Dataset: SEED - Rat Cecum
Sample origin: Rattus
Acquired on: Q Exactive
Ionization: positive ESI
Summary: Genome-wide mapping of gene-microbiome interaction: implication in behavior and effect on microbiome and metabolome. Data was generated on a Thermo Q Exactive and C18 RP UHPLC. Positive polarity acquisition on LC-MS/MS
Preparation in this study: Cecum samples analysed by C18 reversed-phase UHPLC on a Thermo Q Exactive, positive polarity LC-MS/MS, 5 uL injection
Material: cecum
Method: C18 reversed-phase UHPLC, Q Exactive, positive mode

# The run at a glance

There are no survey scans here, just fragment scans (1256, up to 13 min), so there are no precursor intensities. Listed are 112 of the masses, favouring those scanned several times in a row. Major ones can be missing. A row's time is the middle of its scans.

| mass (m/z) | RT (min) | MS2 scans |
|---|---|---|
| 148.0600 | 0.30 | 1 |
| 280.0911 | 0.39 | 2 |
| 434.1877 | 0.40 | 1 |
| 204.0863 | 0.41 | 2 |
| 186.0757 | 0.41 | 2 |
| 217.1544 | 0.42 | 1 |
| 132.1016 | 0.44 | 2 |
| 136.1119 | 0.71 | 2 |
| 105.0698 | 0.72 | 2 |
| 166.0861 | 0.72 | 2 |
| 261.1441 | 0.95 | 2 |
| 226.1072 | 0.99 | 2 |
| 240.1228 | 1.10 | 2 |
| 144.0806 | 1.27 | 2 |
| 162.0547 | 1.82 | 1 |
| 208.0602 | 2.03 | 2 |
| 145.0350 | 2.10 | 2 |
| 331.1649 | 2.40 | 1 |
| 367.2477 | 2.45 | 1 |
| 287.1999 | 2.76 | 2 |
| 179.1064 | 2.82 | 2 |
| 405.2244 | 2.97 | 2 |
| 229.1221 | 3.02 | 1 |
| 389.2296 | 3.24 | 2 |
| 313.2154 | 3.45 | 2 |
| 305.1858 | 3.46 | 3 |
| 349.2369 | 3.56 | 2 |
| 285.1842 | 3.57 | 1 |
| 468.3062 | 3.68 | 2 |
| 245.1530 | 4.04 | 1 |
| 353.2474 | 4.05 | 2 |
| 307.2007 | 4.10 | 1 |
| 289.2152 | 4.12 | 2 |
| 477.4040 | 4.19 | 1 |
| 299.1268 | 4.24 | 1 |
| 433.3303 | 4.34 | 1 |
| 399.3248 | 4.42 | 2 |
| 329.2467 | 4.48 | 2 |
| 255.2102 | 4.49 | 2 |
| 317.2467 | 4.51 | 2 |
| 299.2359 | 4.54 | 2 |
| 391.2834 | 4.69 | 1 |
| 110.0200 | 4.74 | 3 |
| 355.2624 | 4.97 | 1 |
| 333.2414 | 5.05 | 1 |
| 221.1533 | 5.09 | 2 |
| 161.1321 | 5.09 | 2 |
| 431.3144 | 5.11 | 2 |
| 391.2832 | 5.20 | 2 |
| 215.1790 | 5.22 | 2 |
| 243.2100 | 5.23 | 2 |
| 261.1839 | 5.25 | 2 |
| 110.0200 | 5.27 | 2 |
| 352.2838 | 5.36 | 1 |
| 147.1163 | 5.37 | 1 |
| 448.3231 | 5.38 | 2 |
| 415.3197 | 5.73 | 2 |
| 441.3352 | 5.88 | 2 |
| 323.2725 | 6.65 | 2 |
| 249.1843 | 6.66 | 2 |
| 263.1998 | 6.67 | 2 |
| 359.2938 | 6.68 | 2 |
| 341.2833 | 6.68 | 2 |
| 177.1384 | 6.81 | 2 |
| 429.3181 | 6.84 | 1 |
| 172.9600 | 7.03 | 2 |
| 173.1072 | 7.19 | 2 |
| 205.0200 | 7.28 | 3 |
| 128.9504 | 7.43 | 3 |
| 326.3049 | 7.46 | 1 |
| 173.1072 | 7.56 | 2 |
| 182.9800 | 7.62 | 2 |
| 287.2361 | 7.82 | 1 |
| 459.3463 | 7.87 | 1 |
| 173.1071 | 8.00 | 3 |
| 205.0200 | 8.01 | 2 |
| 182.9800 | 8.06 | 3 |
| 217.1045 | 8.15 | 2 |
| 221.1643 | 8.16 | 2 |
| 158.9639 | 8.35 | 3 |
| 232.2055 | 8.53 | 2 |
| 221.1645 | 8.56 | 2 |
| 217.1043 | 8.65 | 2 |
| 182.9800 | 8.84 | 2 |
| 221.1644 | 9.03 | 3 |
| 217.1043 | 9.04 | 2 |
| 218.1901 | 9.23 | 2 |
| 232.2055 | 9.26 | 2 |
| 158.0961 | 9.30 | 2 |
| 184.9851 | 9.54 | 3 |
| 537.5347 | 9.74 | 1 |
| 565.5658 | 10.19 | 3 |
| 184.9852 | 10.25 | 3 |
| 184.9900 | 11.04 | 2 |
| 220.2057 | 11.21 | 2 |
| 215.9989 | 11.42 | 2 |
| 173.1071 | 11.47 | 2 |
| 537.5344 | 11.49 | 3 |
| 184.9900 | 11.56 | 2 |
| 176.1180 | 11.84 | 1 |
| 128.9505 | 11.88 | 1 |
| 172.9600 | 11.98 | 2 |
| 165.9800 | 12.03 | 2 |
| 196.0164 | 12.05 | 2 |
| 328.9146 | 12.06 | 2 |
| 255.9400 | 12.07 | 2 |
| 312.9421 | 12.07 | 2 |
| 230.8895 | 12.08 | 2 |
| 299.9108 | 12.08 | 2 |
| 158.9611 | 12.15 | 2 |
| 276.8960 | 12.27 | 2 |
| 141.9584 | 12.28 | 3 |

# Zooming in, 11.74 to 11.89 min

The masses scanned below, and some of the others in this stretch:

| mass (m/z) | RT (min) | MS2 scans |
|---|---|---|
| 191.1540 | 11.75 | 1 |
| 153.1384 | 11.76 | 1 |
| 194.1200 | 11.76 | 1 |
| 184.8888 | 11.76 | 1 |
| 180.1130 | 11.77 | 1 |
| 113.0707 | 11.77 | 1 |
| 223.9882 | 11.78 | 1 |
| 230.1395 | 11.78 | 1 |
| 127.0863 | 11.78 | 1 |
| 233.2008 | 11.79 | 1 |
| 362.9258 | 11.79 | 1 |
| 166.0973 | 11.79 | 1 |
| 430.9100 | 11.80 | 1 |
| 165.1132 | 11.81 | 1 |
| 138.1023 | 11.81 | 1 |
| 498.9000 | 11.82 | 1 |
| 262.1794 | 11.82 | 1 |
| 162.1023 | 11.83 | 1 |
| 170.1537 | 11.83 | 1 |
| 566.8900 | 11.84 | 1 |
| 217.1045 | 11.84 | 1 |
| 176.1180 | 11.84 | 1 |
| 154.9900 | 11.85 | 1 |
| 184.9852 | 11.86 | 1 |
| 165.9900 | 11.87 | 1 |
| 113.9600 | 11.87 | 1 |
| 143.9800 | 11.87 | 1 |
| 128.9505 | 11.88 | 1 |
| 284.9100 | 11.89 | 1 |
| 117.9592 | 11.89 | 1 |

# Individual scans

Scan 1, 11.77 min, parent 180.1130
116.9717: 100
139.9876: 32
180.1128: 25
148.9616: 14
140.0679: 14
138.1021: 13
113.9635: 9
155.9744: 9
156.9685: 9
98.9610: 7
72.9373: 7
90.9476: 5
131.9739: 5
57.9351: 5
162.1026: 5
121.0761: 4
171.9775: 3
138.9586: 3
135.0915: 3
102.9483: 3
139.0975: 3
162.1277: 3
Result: Tentative composition C9H14N3O+. This scan alone may not settle the call. Much of the strong signal is not assigned to this ion.

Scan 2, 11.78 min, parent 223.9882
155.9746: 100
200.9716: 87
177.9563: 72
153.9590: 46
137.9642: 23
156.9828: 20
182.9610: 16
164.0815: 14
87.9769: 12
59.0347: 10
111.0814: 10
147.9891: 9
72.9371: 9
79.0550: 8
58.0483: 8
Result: Likely inorganic or metal-containing ion.

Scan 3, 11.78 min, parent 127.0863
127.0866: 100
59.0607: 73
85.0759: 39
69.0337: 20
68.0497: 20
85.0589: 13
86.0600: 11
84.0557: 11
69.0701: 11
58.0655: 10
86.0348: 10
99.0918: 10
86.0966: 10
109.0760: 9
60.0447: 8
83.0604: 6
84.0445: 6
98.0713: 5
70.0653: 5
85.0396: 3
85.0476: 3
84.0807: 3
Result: Likely formula C6H10N2O ([M+H]+, ion C6H11N2O+).
Peak assignments:
- 127.0866 C6H11N2O+ precursor
- 109.0760 C6H9N2+
- 99.0918 C5H11N2+
- 86.0600 C4H8NO+
- 85.0759 C4H9N2+
- 85.0396 C3H5N2O+
- 84.0445 C4H6NO+
- 83.0604 C4H7N2+
- 70.0653 C4H8N+
- 69.0701 C5H9+
- 69.0337 C4H5O+
- 68.0497 C4H6N+
- 60.0447 C2H6NO+
- 59.0607 C2H7N2+
- 58.0655 C3H8N+
Structure candidates for C6H10N2O [M+H]+, most likely first:
- 2,4-dimethyl-4,5-dihydro-1H-pyrimidin-6-one, CC1=NC(C)CC(=O)N1, p=0.45
- 2-methyl-1,4,5,6-tetrahydro-1,3-diazepin-7-one, CC1=NCCCC(=O)N1, p=0.06
- other, p=0.49

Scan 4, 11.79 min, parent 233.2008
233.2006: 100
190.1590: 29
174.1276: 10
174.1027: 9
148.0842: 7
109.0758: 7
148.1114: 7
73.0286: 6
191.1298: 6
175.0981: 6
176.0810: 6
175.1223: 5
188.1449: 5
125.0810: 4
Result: Likely formula C15H24N2 ([M+H]+, ion C15H25N2+).
Peak assignments:
- 233.2006 C15H25N2+ precursor
- 190.1590 C13H20N+
- 175.1223 C11H15N2+
- 174.1276 C12H16N+
- 148.1114 C10H14N+
- 109.0758 C6H9N2+
Structure candidates for C15H24N2 [M+H]+, most likely first:
- Aloperine, C1=C2CCCNC2C2CC1C1CCCCN1C2, p=0.13
- CC(C)c1cc2c(nc1C(C)C)CCN(C)C2, p=0.06
- other, p=0.81

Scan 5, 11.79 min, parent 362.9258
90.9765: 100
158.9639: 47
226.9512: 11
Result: Likely salt cluster ion.

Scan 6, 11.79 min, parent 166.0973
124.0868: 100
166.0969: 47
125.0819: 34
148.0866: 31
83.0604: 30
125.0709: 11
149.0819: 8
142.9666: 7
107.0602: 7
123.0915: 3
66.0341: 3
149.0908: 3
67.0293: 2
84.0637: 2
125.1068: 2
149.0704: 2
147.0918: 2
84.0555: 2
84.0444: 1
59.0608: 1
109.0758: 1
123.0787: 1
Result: Likely formula C8H11N3O ([M+H]+, ion C8H12N3O+).
Peak assignments:
- 166.0969 C8H12N3O+ precursor
- 148.0866 C8H10N3+
- 125.0709 C6H9N2O+
- 124.0868 C6H10N3+
- 107.0602 C6H7N2+
- 83.0604 C4H7N2+
Structure candidates for C8H11N3O [M+H]+, most likely first:
- N-(2,5-dimethylpyrimidin-4-yl)acetamide, CC(=O)Nc1nc(C)ncc1C (in silico), p=0.09
- CC(=O)Nc1cnc(C)nc1C (in silico), p=0.04
- CC(=O)Nc1nc(C)cnc1C (in silico), p=0.04
- other, p=0.83

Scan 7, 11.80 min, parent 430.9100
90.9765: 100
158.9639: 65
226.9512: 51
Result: Likely salt cluster ion.

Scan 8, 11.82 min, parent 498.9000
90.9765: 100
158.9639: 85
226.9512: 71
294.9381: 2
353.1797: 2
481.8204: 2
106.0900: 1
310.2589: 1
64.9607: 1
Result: Likely salt cluster ion.

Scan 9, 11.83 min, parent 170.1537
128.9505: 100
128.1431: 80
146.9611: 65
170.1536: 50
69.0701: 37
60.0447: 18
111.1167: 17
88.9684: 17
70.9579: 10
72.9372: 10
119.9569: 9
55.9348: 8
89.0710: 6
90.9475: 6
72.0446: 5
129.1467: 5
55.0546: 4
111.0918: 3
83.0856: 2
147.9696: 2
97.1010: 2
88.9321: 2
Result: Tentative composition C10H20NO+. This scan alone may not settle the call.

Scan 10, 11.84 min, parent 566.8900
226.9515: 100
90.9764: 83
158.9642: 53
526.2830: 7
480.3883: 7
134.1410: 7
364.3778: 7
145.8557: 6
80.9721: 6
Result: Likely salt cluster ion.

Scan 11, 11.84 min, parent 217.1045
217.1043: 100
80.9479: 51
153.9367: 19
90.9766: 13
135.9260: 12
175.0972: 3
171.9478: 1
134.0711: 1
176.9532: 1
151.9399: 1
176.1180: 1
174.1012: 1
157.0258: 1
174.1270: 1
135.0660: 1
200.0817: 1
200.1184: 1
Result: Likely inorganic or metal-containing ion.

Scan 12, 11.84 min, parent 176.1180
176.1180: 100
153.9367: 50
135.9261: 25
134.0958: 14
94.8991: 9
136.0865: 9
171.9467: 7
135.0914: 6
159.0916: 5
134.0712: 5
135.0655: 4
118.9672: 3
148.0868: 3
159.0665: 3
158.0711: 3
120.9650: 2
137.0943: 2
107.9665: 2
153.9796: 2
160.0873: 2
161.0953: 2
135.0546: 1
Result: Tentative composition C10H14N3+. This scan alone may not settle the call.

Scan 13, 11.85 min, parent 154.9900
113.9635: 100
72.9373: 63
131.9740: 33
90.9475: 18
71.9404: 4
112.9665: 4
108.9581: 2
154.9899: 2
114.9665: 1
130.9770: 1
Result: Likely inorganic or metal-containing ion.

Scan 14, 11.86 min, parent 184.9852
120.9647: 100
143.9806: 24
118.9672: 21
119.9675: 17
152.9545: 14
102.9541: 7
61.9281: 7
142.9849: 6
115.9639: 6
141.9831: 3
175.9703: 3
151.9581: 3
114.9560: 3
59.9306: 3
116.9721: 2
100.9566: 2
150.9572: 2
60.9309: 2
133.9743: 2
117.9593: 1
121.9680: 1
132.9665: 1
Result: Likely inorganic or metal-containing ion.

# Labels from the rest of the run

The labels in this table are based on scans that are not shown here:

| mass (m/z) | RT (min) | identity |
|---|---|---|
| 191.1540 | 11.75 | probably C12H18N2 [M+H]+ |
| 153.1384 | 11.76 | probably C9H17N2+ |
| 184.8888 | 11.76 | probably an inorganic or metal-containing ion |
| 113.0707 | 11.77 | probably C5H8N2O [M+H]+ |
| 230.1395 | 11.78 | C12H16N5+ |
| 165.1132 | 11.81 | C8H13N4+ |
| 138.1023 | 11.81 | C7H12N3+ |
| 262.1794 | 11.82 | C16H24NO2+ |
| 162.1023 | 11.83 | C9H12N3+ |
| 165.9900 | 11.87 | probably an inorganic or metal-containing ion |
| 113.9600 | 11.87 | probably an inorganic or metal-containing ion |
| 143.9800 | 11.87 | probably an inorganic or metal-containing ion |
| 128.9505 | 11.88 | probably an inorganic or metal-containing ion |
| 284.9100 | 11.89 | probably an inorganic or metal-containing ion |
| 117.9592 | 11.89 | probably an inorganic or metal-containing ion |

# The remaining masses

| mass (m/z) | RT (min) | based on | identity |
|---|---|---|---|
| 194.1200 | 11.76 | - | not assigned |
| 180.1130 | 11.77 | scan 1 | tentatively C9H14N3O+ (the spectrum may be mixed) |
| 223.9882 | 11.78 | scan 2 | probably an inorganic or metal-containing ion |
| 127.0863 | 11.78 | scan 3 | probably C6H10N2O [M+H]+ |
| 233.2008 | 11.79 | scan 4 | probably C15H24N2 [M+H]+ |
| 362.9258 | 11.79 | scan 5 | probably a salt cluster ion |
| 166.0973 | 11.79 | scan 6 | probably C8H11N3O [M+H]+ |
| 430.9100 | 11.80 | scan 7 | probably a salt cluster ion |
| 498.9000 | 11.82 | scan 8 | probably a salt cluster ion |
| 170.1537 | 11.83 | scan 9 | tentatively C10H20NO+ |
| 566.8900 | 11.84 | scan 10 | probably a salt cluster ion |
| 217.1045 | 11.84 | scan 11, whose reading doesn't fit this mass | not assigned |
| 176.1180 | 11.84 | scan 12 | tentatively C10H14N3+ |
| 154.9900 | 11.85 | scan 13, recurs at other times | probably an inorganic or metal-containing ion (perhaps background, or a peak's tail) |
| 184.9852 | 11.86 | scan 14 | probably an inorganic or metal-containing ion |